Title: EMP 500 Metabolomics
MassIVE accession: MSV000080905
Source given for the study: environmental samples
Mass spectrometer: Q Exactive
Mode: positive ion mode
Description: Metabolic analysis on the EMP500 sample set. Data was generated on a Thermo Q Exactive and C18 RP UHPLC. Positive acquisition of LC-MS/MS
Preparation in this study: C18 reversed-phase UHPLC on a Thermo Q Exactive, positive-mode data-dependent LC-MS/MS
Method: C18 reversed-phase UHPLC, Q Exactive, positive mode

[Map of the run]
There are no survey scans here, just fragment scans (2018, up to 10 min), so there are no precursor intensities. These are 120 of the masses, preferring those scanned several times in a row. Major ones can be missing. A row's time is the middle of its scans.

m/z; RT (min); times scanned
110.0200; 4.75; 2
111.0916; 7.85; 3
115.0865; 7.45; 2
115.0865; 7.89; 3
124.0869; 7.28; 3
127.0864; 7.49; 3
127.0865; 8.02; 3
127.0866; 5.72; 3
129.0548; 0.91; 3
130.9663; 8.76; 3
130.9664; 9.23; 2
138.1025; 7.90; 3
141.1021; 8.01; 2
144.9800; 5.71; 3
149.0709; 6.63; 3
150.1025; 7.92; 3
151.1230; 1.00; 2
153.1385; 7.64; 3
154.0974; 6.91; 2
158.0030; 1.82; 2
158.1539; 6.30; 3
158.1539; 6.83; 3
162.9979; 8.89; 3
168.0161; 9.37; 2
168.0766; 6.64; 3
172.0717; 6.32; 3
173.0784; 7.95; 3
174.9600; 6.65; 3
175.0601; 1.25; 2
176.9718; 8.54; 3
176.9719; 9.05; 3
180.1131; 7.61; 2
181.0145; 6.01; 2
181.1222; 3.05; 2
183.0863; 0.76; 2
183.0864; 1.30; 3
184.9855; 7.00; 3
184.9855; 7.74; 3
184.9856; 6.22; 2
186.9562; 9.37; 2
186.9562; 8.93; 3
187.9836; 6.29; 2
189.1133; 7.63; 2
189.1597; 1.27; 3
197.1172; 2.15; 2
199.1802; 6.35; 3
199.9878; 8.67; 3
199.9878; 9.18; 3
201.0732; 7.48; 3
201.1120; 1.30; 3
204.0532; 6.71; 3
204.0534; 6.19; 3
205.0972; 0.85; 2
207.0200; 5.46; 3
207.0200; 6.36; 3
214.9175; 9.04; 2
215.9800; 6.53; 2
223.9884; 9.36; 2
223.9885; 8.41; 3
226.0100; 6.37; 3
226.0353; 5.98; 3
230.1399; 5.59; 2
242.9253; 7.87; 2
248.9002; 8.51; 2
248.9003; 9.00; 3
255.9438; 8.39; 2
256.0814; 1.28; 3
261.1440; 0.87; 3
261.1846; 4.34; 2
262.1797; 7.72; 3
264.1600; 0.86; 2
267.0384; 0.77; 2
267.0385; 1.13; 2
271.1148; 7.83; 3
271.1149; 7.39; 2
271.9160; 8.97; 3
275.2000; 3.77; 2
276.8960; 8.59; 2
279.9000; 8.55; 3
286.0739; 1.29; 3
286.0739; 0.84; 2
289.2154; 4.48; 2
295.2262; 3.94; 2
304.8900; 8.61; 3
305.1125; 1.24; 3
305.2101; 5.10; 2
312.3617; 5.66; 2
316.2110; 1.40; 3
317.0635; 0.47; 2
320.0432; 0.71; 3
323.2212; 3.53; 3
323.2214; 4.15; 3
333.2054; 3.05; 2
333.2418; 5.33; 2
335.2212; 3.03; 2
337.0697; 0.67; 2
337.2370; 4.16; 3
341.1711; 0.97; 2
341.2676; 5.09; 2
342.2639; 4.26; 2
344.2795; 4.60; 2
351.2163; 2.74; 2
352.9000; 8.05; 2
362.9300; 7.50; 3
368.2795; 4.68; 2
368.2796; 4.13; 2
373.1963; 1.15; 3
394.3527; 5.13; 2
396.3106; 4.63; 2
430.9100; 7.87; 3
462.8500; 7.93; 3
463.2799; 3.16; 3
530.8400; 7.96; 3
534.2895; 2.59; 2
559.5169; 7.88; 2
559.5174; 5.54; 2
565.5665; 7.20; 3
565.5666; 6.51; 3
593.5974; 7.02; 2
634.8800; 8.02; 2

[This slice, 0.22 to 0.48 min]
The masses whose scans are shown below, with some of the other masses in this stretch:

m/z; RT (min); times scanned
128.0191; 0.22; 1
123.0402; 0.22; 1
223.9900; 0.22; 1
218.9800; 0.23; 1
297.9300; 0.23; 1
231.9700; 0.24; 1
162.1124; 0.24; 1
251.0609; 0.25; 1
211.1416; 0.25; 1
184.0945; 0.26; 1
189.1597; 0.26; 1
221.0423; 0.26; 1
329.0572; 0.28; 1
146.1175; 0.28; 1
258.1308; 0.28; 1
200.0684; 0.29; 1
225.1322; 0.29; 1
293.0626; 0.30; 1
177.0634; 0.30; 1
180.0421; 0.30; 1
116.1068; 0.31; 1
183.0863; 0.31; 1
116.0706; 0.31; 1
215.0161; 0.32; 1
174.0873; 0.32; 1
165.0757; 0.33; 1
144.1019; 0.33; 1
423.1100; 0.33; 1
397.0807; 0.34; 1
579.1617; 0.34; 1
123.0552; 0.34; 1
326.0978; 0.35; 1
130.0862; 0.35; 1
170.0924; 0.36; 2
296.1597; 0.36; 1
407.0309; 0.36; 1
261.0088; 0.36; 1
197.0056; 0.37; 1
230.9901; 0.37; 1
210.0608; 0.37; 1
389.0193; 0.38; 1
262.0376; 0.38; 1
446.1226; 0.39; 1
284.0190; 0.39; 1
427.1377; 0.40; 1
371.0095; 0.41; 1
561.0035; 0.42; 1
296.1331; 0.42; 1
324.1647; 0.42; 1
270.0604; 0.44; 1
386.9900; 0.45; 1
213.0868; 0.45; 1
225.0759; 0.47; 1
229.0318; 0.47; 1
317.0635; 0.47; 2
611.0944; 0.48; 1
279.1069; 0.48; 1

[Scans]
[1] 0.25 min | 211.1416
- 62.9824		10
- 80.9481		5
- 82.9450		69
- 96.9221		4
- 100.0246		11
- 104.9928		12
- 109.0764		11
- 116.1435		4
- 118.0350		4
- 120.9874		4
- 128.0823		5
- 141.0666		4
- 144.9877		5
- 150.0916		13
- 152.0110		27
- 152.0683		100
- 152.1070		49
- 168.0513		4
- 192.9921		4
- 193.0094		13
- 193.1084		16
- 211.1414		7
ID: Best structure, with high confidence: Nepsilon,nepsilon,nepsilon-trimethyllysine, C[N+](C)(C)CCCCC(N)C(=O)[O-] (C9H20N2O2, [M+Na]+). (p = 0.91) Class: Carboxylic acids and derivatives. This ion alone may not settle the call.

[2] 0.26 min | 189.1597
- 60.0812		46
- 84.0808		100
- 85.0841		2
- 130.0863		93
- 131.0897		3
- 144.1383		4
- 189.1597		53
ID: Appears at about the same time as scan 1, and the two masses fit one molecule, C9H20N2O2, as [M+Na]+ there and [M+H]+ here. [M+H]+ of Nepsilon,nepsilon,nepsilon-trimethyllysine (C9H20N2O2); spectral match. C(N)(CCCC[N+](C)(C)C)C(=O)[O-]. Compound class: Organic acids and derivatives / Carboxylic acids and derivatives.

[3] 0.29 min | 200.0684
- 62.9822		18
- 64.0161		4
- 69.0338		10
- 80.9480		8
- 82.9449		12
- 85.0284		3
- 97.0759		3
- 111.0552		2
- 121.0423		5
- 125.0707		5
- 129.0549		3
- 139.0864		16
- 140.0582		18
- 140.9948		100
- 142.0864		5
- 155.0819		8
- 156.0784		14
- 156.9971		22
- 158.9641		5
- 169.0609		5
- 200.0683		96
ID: Likely formula C7H15NO3 ([M+K]+, ion C7H15KNO3+). This ion alone may not settle the call. (p = 0.85)

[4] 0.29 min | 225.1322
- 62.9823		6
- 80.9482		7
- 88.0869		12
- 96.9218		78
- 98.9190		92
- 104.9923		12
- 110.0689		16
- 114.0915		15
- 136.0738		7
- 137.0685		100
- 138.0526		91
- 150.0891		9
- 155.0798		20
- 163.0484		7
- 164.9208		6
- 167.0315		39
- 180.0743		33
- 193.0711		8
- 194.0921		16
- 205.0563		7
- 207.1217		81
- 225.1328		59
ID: Tentatively N,N-dimethylarginine, [H]N=C(NCCCC(N)C(=O)O)N(C)C (C8H18N4O2, [M+Na]+). (p = 0.58). Class: Carboxylic acids and derivatives.
Candidates for C8H18N4O2 [M+Na]+, with the chance of each: N,N-dimethylarginine, [H]N=C(NCCCC(N)C(=O)O)N(C)C: 58% | Symmetric dimethylarginine, CN=C(NC)NCCCC(N)C(=O)O: 22% | other: 20%

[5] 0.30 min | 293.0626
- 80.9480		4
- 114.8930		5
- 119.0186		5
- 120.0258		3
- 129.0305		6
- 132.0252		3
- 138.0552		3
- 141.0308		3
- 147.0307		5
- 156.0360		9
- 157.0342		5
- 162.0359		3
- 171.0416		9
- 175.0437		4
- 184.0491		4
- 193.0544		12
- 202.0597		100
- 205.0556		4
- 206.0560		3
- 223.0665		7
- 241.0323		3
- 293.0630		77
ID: Tentative composition C12H14NaO7+. This ion alone may not settle the call. (p = 0.83)

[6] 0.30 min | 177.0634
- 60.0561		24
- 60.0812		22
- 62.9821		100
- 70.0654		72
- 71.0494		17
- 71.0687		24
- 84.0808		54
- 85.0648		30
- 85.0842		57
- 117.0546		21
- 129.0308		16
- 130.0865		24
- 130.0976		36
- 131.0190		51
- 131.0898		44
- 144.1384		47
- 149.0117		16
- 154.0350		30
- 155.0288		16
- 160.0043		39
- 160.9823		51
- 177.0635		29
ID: Ion formula C7H10N2NaO2+; adduct and structure open. This scan alone may not settle the call.

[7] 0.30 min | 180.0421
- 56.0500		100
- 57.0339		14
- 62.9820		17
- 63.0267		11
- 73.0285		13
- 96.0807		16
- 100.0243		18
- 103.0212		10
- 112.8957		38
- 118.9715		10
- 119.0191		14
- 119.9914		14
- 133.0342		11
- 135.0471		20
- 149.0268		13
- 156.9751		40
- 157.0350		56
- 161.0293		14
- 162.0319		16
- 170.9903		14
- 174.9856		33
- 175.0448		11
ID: Tentative composition C7H11KNO2+. This ion alone may not settle the call.

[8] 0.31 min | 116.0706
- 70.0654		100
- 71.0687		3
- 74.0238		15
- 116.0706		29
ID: Likely Proline, O=C(O)C1CCCN1 (C5H9NO2, [M+H]+). (p = 0.78). Class: Carboxylic acids and derivatives.
Candidates for C5H9NO2 [M+H]+, with the chance of each: Proline, O=C(O)C1CCCN1: 78% | other: 22%

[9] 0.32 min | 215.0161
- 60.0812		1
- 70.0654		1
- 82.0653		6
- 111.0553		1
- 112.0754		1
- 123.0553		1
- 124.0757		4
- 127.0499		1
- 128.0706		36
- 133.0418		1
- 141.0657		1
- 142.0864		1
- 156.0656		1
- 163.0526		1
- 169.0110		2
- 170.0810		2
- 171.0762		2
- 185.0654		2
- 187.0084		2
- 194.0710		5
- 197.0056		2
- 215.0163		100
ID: Tentative composition C6H8NaO7+. This ion alone may not settle the call.

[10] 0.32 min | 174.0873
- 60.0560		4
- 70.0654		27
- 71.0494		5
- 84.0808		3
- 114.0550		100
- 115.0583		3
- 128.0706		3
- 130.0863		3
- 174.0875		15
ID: Tentatively 2-oxoarginine, N=C(N)NCCCC(=O)C(=O)O (C6H11N3O3, [M+H]+). (p = 0.70). Class: Carboxylic acids and derivatives.
Candidates for C6H11N3O3 [M+H]+, with the chance of each: 2-oxoarginine, N=C(N)NCCCC(=O)C(=O)O: 70% | other: 30%

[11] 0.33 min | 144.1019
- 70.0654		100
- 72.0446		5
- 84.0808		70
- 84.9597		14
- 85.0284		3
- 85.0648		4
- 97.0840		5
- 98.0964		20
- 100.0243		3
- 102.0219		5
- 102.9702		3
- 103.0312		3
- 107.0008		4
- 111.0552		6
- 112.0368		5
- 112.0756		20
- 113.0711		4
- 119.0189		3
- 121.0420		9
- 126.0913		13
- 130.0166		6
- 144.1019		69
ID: Ion formula C7H14NO2+; adduct and structure open. (p = 1.00)

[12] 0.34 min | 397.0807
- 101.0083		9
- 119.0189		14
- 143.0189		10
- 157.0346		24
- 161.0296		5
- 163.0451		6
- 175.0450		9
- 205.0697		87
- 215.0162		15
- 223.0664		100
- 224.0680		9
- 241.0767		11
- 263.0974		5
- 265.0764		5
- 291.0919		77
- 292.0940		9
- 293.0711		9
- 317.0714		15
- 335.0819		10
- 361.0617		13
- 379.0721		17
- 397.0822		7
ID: Tentative formulas, best first: C15H17N4O7S+, score 0.57. If right, neutral C15H16N4O7S, [M+H]+. Precursor loses H2O to 379.0721.

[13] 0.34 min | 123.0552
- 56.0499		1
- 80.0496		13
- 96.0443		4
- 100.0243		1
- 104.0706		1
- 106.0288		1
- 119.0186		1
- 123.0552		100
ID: Ion formula C6H7N2O+; adduct and structure open. (p = 1.00) Class: Pyridines and derivatives.

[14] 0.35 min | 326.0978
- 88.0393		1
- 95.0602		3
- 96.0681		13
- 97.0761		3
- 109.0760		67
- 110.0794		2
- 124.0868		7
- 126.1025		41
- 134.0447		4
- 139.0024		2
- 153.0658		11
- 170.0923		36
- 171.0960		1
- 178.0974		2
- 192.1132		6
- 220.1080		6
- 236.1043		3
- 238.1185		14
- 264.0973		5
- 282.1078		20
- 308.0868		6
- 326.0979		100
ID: Tentative formulas, best first: C13H16N3O7+, score 0.87. If right, neutral C13H15N3O7, [M+H]+. Precursor loses CO2 to 282.1078. Low-mass fragments fit 126.1025 C6H12N3+, 124.0868 C6H10N3+, 109.0760 C6H9N2+.

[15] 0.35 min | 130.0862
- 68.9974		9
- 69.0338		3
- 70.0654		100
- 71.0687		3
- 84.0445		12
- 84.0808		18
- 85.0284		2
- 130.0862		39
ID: Ion formula C6H12NO2+; adduct and structure open. (p = 0.99)

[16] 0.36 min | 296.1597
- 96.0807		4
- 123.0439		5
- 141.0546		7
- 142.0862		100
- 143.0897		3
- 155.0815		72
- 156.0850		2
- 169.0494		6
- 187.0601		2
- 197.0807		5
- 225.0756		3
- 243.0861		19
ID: Likely formula C14H21N3O4 ([M+H]+, ion C14H22N3O4+). (p = 0.78)

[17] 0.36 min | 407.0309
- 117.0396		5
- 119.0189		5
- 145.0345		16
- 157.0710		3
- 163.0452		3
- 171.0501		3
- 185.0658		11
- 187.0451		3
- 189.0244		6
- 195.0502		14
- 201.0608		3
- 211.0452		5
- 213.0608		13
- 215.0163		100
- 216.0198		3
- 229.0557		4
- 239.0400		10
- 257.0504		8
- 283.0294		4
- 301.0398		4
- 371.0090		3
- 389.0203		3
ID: Formula C18H9F3N2O4S ([M+H]+), rings plus double bonds: 14. No structure assigned.

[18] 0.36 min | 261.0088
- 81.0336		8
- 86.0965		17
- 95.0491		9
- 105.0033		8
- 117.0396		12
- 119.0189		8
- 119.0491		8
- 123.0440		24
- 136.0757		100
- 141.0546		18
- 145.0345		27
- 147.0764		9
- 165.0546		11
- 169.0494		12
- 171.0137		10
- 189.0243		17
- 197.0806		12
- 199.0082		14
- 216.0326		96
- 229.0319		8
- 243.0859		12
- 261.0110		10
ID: Tentative formulas, best first: C8H10N2O4PS+, score 0.13.

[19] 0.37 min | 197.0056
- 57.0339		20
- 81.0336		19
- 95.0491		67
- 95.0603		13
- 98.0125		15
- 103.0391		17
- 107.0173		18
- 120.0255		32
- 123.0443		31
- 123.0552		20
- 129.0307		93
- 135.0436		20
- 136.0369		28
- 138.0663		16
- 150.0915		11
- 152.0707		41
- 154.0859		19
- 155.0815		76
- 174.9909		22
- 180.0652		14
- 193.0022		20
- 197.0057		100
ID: Ion formula C6H6NaO6+; adduct and structure open. This ion alone may not settle the call. Some main peaks are unassigned, so the spectrum may be mixed.

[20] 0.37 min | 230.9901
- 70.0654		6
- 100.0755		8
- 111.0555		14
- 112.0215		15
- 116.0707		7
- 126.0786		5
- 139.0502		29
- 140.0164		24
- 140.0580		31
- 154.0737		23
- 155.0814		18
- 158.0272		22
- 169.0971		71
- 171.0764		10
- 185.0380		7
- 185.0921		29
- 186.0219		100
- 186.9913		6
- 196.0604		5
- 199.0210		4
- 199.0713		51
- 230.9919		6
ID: Tentative composition C6H8KO7+. This ion alone may not settle the call. Some main peaks are unassigned, so the spectrum may be mixed.

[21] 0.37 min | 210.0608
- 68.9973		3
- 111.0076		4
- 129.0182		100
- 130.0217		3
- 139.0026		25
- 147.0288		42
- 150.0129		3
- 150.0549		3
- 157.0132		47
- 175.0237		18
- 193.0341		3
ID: Level 2: Citric acid | C6H8O7 | [M+NH4]+ | OC(=O)CC(O)(CC(=O)O)C(=O)O. Belongs to Organic acids and derivatives / Carboxylic acids and derivatives.

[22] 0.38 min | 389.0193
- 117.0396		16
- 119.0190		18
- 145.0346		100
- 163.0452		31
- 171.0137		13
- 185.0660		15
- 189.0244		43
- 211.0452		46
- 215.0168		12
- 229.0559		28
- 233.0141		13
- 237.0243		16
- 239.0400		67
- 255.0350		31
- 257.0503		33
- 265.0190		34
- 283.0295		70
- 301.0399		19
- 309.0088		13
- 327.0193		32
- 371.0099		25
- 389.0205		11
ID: Elutes with scan 17, and together they fit one molecule, C18H9F3N2O4S, as [M+H]+ there and [M+H-H2O]+ here. Going by this scan only: Precursor loses H2O to 371.0099.

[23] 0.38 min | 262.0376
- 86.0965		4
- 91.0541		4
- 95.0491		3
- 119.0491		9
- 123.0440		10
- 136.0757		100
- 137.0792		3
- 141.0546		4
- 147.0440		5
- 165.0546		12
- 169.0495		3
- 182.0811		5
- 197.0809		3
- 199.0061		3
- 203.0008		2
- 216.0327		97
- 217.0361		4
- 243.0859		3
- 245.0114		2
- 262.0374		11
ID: Ion formula C9H12NO6S+; adduct and structure open. (p = 1.00) Class: Carboxylic acids and derivatives.

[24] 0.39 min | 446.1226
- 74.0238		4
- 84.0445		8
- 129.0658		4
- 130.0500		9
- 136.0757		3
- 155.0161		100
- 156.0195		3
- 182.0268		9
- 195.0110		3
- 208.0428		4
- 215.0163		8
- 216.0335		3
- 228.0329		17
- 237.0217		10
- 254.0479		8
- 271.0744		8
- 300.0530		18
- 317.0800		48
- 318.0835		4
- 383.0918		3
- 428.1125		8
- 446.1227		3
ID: Tentative formulas, best first: C17H24N3O9S+, score 0.40. Precursor loses C5H7NO3 to 317.0800. Low-mass fragments fit 130.0500 C5H8NO3+, 84.0445 C4H6NO+.

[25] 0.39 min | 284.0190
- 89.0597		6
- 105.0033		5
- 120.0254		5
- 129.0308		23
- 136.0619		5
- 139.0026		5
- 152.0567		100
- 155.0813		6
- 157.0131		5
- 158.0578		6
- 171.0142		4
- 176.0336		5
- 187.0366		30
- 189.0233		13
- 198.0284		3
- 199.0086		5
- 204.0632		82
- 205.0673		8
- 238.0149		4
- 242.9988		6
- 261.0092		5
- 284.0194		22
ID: Ion formula C9H11NNaO6S+; adduct and structure open. (p = 0.98) Class: Carboxylic acids and derivatives. This ion alone may not settle the call.

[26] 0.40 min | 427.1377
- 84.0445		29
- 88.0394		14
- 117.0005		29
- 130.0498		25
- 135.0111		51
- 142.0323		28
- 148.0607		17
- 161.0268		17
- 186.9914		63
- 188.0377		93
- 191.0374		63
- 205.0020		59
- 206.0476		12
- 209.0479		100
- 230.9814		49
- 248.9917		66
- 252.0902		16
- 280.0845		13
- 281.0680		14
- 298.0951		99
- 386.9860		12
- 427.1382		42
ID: Tentative formulas, best first: C15H27N2O10S+, score 0.20. Precursor loses C5H7NO3 to 298.0951. Low-mass fragments fit 130.0498 C5H8NO3+, 88.0394 C3H6NO2+, 84.0445 C4H6NO+.

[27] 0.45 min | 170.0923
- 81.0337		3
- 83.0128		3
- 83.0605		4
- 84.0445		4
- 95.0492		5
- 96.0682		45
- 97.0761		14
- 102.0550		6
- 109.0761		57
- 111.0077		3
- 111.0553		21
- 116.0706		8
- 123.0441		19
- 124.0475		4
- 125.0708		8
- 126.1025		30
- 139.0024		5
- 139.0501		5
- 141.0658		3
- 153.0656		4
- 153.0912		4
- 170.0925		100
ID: [M+H]+ of C7H11N3O2. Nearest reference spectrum 3-methylhistidine, Cn1cncc1CC(N)C(=O)O; the fit is partial, so an isomer is as likely. Could also be 1-Methyl-L-histidine (Cn1cnc(CC(N)C(=O)O)c1). Class: Organic acids and derivatives / Carboxylic acids and derivatives.

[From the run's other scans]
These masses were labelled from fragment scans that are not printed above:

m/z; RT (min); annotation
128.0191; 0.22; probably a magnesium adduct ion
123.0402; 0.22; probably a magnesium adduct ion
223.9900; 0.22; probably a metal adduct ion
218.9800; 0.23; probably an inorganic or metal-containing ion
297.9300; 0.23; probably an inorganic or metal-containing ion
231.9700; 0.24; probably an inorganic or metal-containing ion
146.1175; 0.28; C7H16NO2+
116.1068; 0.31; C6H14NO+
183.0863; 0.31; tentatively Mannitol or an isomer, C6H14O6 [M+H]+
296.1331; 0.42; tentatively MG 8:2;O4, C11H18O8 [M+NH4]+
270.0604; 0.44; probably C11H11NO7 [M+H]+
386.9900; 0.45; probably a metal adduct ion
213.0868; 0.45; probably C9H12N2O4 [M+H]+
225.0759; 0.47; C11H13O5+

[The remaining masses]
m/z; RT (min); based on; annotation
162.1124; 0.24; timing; probably [M+H]+ of the molecule that gives 200.0684 (C7H15NO3)
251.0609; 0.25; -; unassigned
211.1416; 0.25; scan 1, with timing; probably [M+Na]+ of the molecule that gives 189.1597 (putatively Nepsilon,nepsilon,nepsilon-trimethyllysine)
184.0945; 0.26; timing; probably [M+Na]+ of the molecule that gives 200.0684 (C7H15NO3)
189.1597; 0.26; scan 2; putatively Nepsilon,nepsilon,nepsilon-trimethyllysine, C9H20N2O2 [M+H]+
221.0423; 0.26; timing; probably [M+K]+ of the molecule that gives 183.0863 (tentatively Mannitol or an isomer)
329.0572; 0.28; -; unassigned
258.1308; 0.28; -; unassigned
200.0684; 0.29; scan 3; probably C7H15NO3 [M+K]+
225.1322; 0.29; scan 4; tentatively N,N-dimethylarginine, C8H18N4O2 [M+Na]+
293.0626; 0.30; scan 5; tentatively C12H14NaO7+
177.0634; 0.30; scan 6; probably C7H10N2NaO2+
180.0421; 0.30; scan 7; tentatively C7H11KNO2+
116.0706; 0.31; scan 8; likely Proline, C5H9NO2 [M+H]+
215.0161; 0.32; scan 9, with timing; probably [M+Na]+ of the molecule that gives 210.0608 (putatively Citric acid)
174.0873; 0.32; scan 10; tentatively 2-oxoarginine, C6H11N3O3 [M+H]+
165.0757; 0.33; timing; probably [M+H-H2O]+ of the molecule that gives 183.0863 (tentatively Mannitol or an isomer)
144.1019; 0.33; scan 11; C7H14NO2+
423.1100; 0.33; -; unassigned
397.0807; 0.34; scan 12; unassigned
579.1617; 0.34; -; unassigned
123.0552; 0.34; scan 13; C6H7N2O+
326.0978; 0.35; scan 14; unassigned
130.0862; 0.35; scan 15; C6H12NO2+
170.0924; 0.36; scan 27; tentatively 3-methylhistidine or an isomer, C7H11N3O2 [M+H]+
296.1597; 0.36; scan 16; probably C14H21N3O4 [M+H]+
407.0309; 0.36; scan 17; probably C18H9F3N2O4S [M+H]+
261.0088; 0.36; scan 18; unassigned
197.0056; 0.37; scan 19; probably C6H6NaO6+ (the spectrum may be mixed)
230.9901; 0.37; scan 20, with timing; probably [M+K]+ of the molecule that gives 210.0608 (putatively Citric acid)
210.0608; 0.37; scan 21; putatively Citric acid, C6H8O7 [M+NH4]+
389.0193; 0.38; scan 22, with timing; probably [M+H-H2O]+ of the molecule that gives 407.0309 (C18H9F3N2O4S)
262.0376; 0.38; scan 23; C9H12NO6S+
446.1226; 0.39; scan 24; unassigned
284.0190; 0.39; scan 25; probably C9H11NNaO6S+
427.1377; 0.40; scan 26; unassigned
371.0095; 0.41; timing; probably [M+H-2H2O]+ of the molecule that gives 407.0309 (C18H9F3N2O4S)
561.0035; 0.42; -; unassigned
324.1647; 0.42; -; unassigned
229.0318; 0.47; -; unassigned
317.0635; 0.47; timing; probably [M+K]+ of the molecule that gives 296.1331 (tentatively MG 8:2;O4)
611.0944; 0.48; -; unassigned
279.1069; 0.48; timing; probably [M+H]+ of the molecule that gives 296.1331 (tentatively MG 8:2;O4)

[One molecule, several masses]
- At 0.26 min, 2 masses probably come from one molecule, putatively Nepsilon,nepsilon,nepsilon-trimethyllysine (C9H20N2O2): 189.1597 [M+H]+ and 211.1416 [M+Na]+.
- At 0.29 min, 3 masses probably come from one molecule, C7H15NO3: 200.0684 [M+K]+, 162.1124 [M+H]+ and 184.0945 [M+Na]+.
- At 0.31 min, 3 masses probably come from one molecule, tentatively Mannitol or an isomer (C6H14O6): 183.0863 [M+H]+, 221.0423 [M+K]+ and 165.0757 [M+H-H2O]+.
- At 0.36 min, 3 masses probably come from one molecule, C18H9F3N2O4S: 407.0309 [M+H]+, 389.0193 [M+H-H2O]+ and 371.0095 [M+H-2H2O]+.
- At 0.37 min, 3 masses probably come from one molecule, putatively Citric acid (C6H8O7): 210.0608 [M+NH4]+, 215.0161 [M+Na]+ and 230.9901 [M+K]+.
- At 0.42 min, 3 masses probably come from one molecule, tentatively MG 8:2;O4 (C11H18O8): 296.1331 [M+NH4]+, 279.1069 [M+H]+ and 317.0635 [M+K]+.